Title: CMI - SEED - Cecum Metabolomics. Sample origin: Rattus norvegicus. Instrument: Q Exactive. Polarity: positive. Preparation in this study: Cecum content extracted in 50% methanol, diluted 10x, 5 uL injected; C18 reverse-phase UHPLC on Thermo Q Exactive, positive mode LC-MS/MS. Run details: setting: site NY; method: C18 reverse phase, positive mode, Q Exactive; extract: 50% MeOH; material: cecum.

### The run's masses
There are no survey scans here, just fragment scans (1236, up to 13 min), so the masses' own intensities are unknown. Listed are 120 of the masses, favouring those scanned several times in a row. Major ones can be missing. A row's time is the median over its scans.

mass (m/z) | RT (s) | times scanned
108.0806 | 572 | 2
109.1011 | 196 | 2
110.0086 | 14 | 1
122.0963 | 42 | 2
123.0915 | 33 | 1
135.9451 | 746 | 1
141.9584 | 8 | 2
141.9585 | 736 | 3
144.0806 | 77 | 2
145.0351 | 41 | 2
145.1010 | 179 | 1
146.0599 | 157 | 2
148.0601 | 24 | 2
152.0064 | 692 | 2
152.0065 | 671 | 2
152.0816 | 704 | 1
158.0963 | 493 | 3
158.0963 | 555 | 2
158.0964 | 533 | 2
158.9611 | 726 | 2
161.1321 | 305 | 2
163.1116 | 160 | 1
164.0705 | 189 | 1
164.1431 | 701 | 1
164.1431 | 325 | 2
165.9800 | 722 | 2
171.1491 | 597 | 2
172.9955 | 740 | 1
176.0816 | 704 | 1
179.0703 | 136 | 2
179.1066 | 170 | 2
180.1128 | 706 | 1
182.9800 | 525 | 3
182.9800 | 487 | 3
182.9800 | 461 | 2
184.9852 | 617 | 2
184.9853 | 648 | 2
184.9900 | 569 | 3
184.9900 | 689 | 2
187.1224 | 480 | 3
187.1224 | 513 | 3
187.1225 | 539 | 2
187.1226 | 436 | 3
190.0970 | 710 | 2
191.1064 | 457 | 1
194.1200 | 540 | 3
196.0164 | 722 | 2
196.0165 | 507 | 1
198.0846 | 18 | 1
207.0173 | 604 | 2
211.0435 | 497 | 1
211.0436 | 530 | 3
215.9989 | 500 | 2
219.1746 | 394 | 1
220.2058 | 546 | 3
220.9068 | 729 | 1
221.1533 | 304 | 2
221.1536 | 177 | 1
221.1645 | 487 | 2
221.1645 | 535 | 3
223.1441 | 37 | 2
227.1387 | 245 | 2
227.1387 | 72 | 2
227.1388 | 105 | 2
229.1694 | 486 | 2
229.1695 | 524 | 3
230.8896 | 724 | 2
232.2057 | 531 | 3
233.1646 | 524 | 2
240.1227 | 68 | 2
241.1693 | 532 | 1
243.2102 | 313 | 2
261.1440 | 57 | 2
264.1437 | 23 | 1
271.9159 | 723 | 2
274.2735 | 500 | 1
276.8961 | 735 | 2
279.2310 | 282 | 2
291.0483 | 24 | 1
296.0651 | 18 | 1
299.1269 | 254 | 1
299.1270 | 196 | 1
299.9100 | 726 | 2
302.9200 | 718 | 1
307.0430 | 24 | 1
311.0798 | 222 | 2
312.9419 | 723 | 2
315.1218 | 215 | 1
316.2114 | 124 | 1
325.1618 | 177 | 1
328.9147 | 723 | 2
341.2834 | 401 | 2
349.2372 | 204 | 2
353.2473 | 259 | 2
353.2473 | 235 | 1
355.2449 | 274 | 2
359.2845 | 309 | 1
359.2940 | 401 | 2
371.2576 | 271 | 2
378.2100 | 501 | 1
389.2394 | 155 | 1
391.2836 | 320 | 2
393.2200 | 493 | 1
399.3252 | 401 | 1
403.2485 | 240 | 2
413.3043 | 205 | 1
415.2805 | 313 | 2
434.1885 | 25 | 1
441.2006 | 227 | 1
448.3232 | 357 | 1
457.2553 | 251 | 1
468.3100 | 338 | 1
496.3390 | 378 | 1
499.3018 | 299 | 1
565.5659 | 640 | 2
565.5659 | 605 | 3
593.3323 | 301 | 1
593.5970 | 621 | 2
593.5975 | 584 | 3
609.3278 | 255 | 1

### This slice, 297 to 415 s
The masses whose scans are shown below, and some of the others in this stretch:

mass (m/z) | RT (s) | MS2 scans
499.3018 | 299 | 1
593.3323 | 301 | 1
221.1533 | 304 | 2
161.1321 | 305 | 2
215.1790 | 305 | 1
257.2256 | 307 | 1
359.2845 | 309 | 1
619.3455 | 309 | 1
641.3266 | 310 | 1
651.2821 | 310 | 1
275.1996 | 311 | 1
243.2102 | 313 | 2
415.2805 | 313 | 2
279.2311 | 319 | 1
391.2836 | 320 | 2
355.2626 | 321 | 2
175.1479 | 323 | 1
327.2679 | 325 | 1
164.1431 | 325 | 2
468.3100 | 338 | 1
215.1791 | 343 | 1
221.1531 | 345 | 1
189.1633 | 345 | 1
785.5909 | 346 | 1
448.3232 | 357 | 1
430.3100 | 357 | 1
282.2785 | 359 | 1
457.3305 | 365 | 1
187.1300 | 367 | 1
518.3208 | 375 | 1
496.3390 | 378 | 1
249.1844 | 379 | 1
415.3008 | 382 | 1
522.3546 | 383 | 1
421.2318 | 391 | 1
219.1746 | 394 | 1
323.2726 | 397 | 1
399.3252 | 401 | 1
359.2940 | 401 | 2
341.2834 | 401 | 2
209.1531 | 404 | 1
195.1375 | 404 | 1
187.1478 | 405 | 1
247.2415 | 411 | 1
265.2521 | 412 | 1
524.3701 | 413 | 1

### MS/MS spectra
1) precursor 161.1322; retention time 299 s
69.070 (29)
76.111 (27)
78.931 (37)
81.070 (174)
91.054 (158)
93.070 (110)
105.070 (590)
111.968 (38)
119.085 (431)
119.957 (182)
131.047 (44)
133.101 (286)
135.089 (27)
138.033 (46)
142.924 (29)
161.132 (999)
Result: Ion formula C12H17+; adduct and structure open.
Candidates for C12H18O [M+H-H2O]+, with the chance of each: CC1(C)C2CC=C(C3(O)CC3)C1C2, p=6%; 2-ethenyl-6-ethylidenebicyclo[2.2.2]octan-2-ol, C=CC1(O)CC2CCC1C(=CC)C2, p=6%; other, p=88%
Fragment ions: 69.070: C5H9+; 81.070: C6H9+; 91.054: C7H7+; 93.070: C7H9+; 105.070: C8H9+; 119.085: C9H11+; 133.101: C10H13+; 161.132: precursor

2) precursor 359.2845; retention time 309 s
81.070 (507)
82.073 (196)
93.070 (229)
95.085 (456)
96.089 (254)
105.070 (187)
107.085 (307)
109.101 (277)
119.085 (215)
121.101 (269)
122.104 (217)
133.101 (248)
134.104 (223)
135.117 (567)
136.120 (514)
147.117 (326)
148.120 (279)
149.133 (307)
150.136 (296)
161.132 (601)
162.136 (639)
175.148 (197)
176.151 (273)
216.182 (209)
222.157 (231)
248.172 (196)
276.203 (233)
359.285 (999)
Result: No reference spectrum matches. No formula scored well. Fragments with one fitting formula: 149.133 C11H17+, 147.117 C11H15+, 135.117 C10H15+, 133.101 C10H13+, 121.101 C9H13+, 119.085 C9H11+, 109.101 C8H13+, 107.085 C8H11+, 105.070 C8H9+, 95.085 C7H11+, 93.070 C7H9+, 81.070 C6H9+.

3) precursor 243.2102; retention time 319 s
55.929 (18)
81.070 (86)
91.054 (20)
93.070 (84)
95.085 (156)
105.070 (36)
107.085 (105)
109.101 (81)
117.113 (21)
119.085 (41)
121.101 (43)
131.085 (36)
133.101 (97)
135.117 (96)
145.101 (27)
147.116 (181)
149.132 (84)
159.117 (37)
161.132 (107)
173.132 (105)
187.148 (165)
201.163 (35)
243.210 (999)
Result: Ion formula C18H27+; adduct and structure open.
Fragment ions: 81.070: C6H9+; 91.054: C7H7+; 93.070: C7H9+; 95.085: C7H11+; 105.070: C8H9+; 107.085: C8H11+; 109.101: C8H13+; 119.085: C9H11+; 121.101: C9H13+; 131.085: C10H11+; 133.101: C10H13+; 135.117: C10H15+; 145.101: C11H13+; 147.116: C11H15+; 149.132: C11H17+; 159.117: C12H15+; 161.132: C12H17+; 173.132: C13H17+; 187.148: C14H19+; 201.163: C15H21+; 243.210: precursor

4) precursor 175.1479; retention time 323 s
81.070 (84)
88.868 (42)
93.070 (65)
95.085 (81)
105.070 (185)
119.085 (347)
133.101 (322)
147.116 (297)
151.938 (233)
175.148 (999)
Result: Ion formula C13H19+; adduct and structure open.
Fragment ions: 81.070: C6H9+; 93.070: C7H9+; 95.085: C7H11+; 105.070: C8H9+; 119.085: C9H11+; 133.101: C10H13+; 147.116: C11H15+; 175.148: precursor

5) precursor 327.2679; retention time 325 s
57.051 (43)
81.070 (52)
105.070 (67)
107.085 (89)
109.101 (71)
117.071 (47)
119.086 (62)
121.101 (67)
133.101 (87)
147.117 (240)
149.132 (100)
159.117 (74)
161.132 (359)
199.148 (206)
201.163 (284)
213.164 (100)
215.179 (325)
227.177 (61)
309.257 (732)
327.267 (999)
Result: Ion formula C23H35O+; adduct and structure open.
Candidates for C23H34O [M+H]+, with the chance of each: C=C1C=CCC23CCC4C(CCC5CC(O)CCC54C)C2CCC13, p=7%; C#CC(C)C1CCC2C3CC=C4CC(O)CCC4(C)C3CCC12C, p=6%; CC1CC(O)CC2CCC3=C4CCC5CCCCC5C4=CCC3C12, p=3%; other, p=84%
Fragment ions: 81.070: C6H9+; 105.070: C8H9+; 107.085: C8H11+; 109.101: C8H13+; 119.086: C9H11+; 121.101: C9H13+; 133.101: C10H13+; 147.117: C11H15+; 149.132: C11H17+; 159.117: C12H15+; 161.132: C12H17+; 199.148: C15H19+; 201.163: C15H21+; 213.164: C16H21+; 215.179: C16H23+; 309.257: C23H33+; 327.267: precursor

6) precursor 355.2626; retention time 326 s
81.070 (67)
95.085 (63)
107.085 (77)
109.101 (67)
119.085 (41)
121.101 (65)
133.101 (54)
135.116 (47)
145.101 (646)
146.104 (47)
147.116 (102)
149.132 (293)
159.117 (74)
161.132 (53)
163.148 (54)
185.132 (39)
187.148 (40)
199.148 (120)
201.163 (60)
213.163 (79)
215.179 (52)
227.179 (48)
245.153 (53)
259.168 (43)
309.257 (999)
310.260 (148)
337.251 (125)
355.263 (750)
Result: Ion formula C24H35O2+; adduct and structure open. Likely class: Steroids and steroid derivatives.
Fragment ions: 81.070: C6H9+; 95.085: C7H11+; 107.085: C8H11+; 109.101: C8H13+; 119.085: C9H11+; 121.101: C9H13+; 133.101: C10H13+; 135.116: C10H15+; 145.101: C11H13+; 147.116: C11H15+; 149.132: C11H17+; 159.117: C12H15+; 161.132: C12H17+; 163.148: C12H19+; 199.148: C15H19+; 201.163: C15H21+; 213.163: C16H21+; 215.179: C16H23+; 227.179: C17H23+; 245.153: C16H21O2+; 259.168: C17H23O2+; 309.257: C23H33+; 337.251: C24H33O+; 355.263: precursor

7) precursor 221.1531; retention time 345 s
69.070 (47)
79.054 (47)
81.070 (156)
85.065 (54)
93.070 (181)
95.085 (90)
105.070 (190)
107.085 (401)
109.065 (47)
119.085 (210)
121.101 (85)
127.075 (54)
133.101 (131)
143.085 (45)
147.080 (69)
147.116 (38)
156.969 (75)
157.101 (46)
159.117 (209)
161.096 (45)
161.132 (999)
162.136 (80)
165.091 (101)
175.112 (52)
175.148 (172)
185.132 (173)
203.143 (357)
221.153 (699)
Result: Ion formula C14H21O2+; adduct and structure open.
Fragment ions: 69.070: C5H9+; 79.054: C6H7+; 81.070: C6H9+; 85.065: C5H9O+; 93.070: C7H9+; 95.085: C7H11+; 105.070: C8H9+; 107.085: C8H11+; 109.065: C7H9O+; 119.085: C9H11+; 121.101: C9H13+; 127.075: C7H11O2+; 133.101: C10H13+; 143.085: C11H11+; 147.080: C10H11O+; 157.101: C12H13+; 159.117: C12H15+; 161.096: C11H13O+; 161.132: C12H17+; 165.091: C10H13O2+; 175.112: C12H15O+; 175.148: C13H19+; 185.132: C14H17+; 203.143: C14H19O+; 221.153: precursor

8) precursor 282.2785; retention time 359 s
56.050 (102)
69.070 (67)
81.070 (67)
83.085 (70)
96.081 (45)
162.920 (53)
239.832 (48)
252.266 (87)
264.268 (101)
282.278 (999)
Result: Ion formula C18H36NO+; adduct and structure open.
Fragment ions: 56.050: C3H6N+; 69.070: C5H9+; 81.070: C6H9+; 83.085: C6H11+; 96.081: C6H10N+; 264.268: C18H34N+; 282.278: precursor

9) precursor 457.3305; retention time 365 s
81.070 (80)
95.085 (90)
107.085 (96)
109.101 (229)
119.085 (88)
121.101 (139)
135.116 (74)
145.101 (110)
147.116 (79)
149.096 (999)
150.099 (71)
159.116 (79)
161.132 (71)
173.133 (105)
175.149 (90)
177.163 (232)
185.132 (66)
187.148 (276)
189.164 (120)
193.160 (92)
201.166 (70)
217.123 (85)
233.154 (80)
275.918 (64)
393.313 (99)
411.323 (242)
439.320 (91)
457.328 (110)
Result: Likely formula C29H44O4 ([M+H]+, ion C29H45O4+).
Candidates for C29H44O4 [M+H]+, with the chance of each: 30-Norhederagenin, C=C1CCC2(C(=O)O)CCC3(C)C(=CCC4C5(C)CCC(O)C(C)(CO)C5CCC43C)C2C1, p=11%; CC(C)=CCCC1=C2C(CC3(C)C2CC(O)C2C4(C)CCC(O)C(C)C4CCC23C)OC1=O, p=4%; other, p=85%
Fragment ions: 81.070: C6H9+; 95.085: C7H11+; 107.085: C8H11+; 109.101: C8H13+; 119.085: C9H11+; 121.101: C9H13+; 135.116: C10H15+; 145.101: C11H13+; 147.116: C11H15+; 149.096: C10H13O+; 159.116: C12H15+; 161.132: C12H17+; 173.133: C13H17+; 175.149: C13H19+; 177.163: C13H21+; 185.132: C14H17+; 187.148: C14H19+; 189.164: C14H21+; 233.154: C15H21O2+; 439.320: C29H43O3+; 457.328: precursor

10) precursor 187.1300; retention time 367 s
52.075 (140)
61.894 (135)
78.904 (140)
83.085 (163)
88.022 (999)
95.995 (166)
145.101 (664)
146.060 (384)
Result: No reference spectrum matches. No formula scored well.

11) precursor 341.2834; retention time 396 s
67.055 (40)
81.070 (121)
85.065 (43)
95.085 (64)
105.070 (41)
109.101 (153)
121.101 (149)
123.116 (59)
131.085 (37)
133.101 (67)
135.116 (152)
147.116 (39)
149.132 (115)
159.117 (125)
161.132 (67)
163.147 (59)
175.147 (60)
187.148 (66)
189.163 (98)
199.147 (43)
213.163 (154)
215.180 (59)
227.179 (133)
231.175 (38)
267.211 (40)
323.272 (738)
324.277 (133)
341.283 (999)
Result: Ion formula C24H37O+; adduct and structure open.
Candidates, with the chance of each: CC(CCC=O)C1CCC2C3CCC4CC(O)CCC4(C)C3=CCC12C as [M+H-H2O]+, p=4%; CC(=O)CCCC1CCC2C3CC=C4CC(O)CCC4(C)C3CCC12C as [M+H-H2O]+, p=3%; Lithocholic acid, CC(CCC(=O)O)C1CCC2C3CCC4CC(O)CCC4(C)C3CCC12C as [M+H-2H2O]+, p=3%; other, p=90%
Fragment ions: 67.055: C5H7+; 81.070: C6H9+; 85.065: C5H9O+; 95.085: C7H11+; 105.070: C8H9+; 109.101: C8H13+; 121.101: C9H13+; 123.116: C9H15+; 131.085: C10H11+; 133.101: C10H13+; 135.116: C10H15+; 147.116: C11H15+; 149.132: C11H17+; 159.117: C12H15+; 161.132: C12H17+; 163.147: C12H19+; 175.147: C13H19+; 187.148: C14H19+; 189.163: C14H21+; 199.147: C15H19+; 213.163: C16H21+; 215.180: C16H23+; 227.179: C17H23+; 231.175: C16H23O+; 267.211: C20H27+; 323.272: C24H35+; 341.283: precursor

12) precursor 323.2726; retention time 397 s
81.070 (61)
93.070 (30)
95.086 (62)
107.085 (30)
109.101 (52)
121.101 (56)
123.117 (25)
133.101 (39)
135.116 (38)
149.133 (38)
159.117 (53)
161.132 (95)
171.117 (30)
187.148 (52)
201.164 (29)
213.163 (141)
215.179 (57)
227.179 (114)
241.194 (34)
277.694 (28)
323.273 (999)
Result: Ion formula C24H35+; adduct and structure open.
Fragment ions: 81.070: C6H9+; 93.070: C7H9+; 95.086: C7H11+; 107.085: C8H11+; 109.101: C8H13+; 121.101: C9H13+; 123.117: C9H15+; 133.101: C10H13+; 135.116: C10H15+; 149.133: C11H17+; 159.117: C12H15+; 161.132: C12H17+; 171.117: C13H15+; 187.148: C14H19+; 201.164: C15H21+; 213.163: C16H21+; 215.179: C16H23+; 227.179: C17H23+; 241.194: C18H25+; 323.273: precursor

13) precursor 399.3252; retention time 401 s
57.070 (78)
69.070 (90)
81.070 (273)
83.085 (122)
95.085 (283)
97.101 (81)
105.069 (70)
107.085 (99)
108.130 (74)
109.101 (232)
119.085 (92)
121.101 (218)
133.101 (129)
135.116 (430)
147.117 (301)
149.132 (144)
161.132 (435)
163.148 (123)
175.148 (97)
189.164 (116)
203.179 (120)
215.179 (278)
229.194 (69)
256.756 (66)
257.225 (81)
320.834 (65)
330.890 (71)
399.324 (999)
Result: Ion formula C27H43O2+; adduct and structure open.
Fragment ions: 57.070: C4H9+; 69.070: C5H9+; 81.070: C6H9+; 83.085: C6H11+; 95.085: C7H11+; 97.101: C7H13+; 105.069: C8H9+; 107.085: C8H11+; 109.101: C8H13+; 119.085: C9H11+; 121.101: C9H13+; 133.101: C10H13+; 135.116: C10H15+; 147.117: C11H15+; 149.132: C11H17+; 161.132: C12H17+; 163.148: C12H19+; 175.148: C13H19+; 189.164: C14H21+; 203.179: C15H23+; 215.179: C16H23+; 229.194: C17H25+; 257.225: C19H29+; 399.324: precursor

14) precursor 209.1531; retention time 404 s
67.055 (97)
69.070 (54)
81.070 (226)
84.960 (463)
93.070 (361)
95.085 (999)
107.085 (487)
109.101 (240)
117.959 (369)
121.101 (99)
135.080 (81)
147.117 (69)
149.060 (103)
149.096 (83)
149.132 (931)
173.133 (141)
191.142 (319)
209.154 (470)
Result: Ion formula C13H21O2+; adduct and structure open.
Fragment ions: 67.055: C5H7+; 69.070: C5H9+; 81.070: C6H9+; 93.070: C7H9+; 95.085: C7H11+; 107.085: C8H11+; 109.101: C8H13+; 121.101: C9H13+; 135.080: C9H11O+; 147.117: C11H15+; 149.096: C10H13O+; 149.132: C11H17+; 173.133: C13H17+; 191.142: C13H19O+; 209.154: precursor

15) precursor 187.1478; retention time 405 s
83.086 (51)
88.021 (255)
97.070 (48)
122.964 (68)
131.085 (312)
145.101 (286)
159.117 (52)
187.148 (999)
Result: Ion formula C14H19+; adduct and structure open.
Fragment ions: 83.086: C6H11+; 131.085: C10H11+; 145.101: C11H13+; 159.117: C12H15+; 187.148: precursor

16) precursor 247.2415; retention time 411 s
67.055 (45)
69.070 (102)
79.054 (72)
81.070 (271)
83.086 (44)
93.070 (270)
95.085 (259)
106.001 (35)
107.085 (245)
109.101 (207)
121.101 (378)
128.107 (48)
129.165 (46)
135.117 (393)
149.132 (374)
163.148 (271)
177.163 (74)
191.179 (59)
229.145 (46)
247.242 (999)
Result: Ion formula C18H31+; adduct and structure open.
Fragment ions: 67.055: C5H7+; 69.070: C5H9+; 79.054: C6H7+; 81.070: C6H9+; 83.086: C6H11+; 93.070: C7H9+; 95.085: C7H11+; 107.085: C8H11+; 109.101: C8H13+; 121.101: C9H13+; 135.117: C10H15+; 149.132: C11H17+; 163.148: C12H19+; 177.163: C13H21+; 191.179: C14H23+; 247.242: precursor

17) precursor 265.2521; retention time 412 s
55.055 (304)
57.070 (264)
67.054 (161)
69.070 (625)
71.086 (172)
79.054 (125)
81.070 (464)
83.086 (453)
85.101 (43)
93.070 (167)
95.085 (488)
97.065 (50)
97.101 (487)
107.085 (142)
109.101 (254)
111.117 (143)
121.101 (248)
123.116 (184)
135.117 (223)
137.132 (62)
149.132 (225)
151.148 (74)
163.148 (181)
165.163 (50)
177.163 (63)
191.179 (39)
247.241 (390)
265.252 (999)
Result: [M+H-H2O]+ of FA 18:1, C18H34O2; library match, given at the level the spectrum supports.
Fragment ions: 55.055: C4H7+; 57.070: C4H9+; 67.054: C5H7+; 69.070: C5H9+; 71.086: C5H11+; 79.054: C6H7+; 81.070: C6H9+; 83.086: C6H11+; 85.101: C6H13+; 93.070: C7H9+; 95.085: C7H11+; 97.065: C6H9O+; 97.101: C7H13+; 107.085: C8H11+; 109.101: C8H13+; 111.117: C8H15+; 121.101: C9H13+; 123.116: C9H15+; 135.117: C10H15+; 137.132: C10H17+; 149.132: C11H17+; 151.148: C11H19+; 163.148: C12H19+; 165.163: C12H21+; 177.163: C13H21+; 191.179: C14H23+; 247.241: C18H31+; 265.252: precursor

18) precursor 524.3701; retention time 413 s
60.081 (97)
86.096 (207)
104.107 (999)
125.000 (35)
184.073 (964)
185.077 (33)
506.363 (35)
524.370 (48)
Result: LPC 18:0, C26H54NO7P, [M+H]+; lysophosphatidylcholine by its class-specific fragments. Branching and the place of the chain on the backbone are not determined.
Fragment ions: 60.081: C3H10N+; 86.096: C5H12N+; 104.107: C5H14NO+; 184.073: C5H15NO4P+; 524.370: precursor

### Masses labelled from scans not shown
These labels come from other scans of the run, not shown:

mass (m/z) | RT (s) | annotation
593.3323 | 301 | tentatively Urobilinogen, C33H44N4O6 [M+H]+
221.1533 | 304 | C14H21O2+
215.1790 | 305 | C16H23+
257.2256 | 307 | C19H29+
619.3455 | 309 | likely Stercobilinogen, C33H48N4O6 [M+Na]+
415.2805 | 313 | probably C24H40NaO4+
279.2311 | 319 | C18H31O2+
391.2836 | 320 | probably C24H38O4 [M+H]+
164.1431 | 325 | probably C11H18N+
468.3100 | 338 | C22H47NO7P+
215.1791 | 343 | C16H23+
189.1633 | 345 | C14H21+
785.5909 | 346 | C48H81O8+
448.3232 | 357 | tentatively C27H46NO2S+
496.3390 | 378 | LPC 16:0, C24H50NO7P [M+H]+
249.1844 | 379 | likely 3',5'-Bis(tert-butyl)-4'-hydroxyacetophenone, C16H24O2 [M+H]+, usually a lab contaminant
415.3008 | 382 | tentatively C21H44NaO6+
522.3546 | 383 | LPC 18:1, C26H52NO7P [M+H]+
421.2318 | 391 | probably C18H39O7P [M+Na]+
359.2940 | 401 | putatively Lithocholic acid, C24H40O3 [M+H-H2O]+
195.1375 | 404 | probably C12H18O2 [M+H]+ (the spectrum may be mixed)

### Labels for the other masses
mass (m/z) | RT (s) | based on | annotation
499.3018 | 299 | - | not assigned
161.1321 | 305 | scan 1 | C12H17+
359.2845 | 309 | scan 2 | not assigned
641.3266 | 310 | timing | probably [M+2Na-H]+ of the molecule that gives 619.3455 (likely Stercobilinogen)
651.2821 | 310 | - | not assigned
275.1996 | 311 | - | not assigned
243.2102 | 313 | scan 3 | C18H27+
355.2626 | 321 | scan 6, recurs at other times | C24H35O2+ (perhaps background, or a peak's tail)
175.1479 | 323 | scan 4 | C13H19+
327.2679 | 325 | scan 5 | C23H35O+
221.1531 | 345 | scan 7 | C14H21O2+
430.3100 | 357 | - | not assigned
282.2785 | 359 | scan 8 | C18H36NO+
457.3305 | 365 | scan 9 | probably C29H44O4 [M+H]+
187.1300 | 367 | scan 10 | not assigned
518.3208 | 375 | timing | probably [M+Na]+ of the molecule that gives 496.3390 (LPC 16:0)
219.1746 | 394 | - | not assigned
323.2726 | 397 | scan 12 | C24H35+
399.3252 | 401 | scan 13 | C27H43O2+
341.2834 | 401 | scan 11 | C24H37O+
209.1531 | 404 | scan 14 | C13H21O2+
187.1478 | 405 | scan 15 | C14H19+
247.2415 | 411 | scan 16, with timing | probably [M+H-2H2O]+ of the molecule that gives 265.2521 (putatively FA 18:1)
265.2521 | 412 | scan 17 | putatively FA 18:1, C18H34O2 [M+H-H2O]+
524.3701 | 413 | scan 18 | LPC 18:0, C26H54NO7P [M+H]+

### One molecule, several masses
- At 309 s, 2 masses probably come from one molecule, likely Stercobilinogen (C33H48N4O6): 619.3455 [M+Na]+ and 641.3266 [M+2Na-H]+.
- At 378 s, 2 masses probably come from one molecule, LPC 16:0 (C24H50NO7P): 496.3390 [M+H]+ and 518.3208 [M+Na]+.
- At 412 s, 2 masses probably come from one molecule, putatively FA 18:1 (C18H34O2): 265.2521 [M+H-H2O]+ and 247.2415 [M+H-2H2O]+.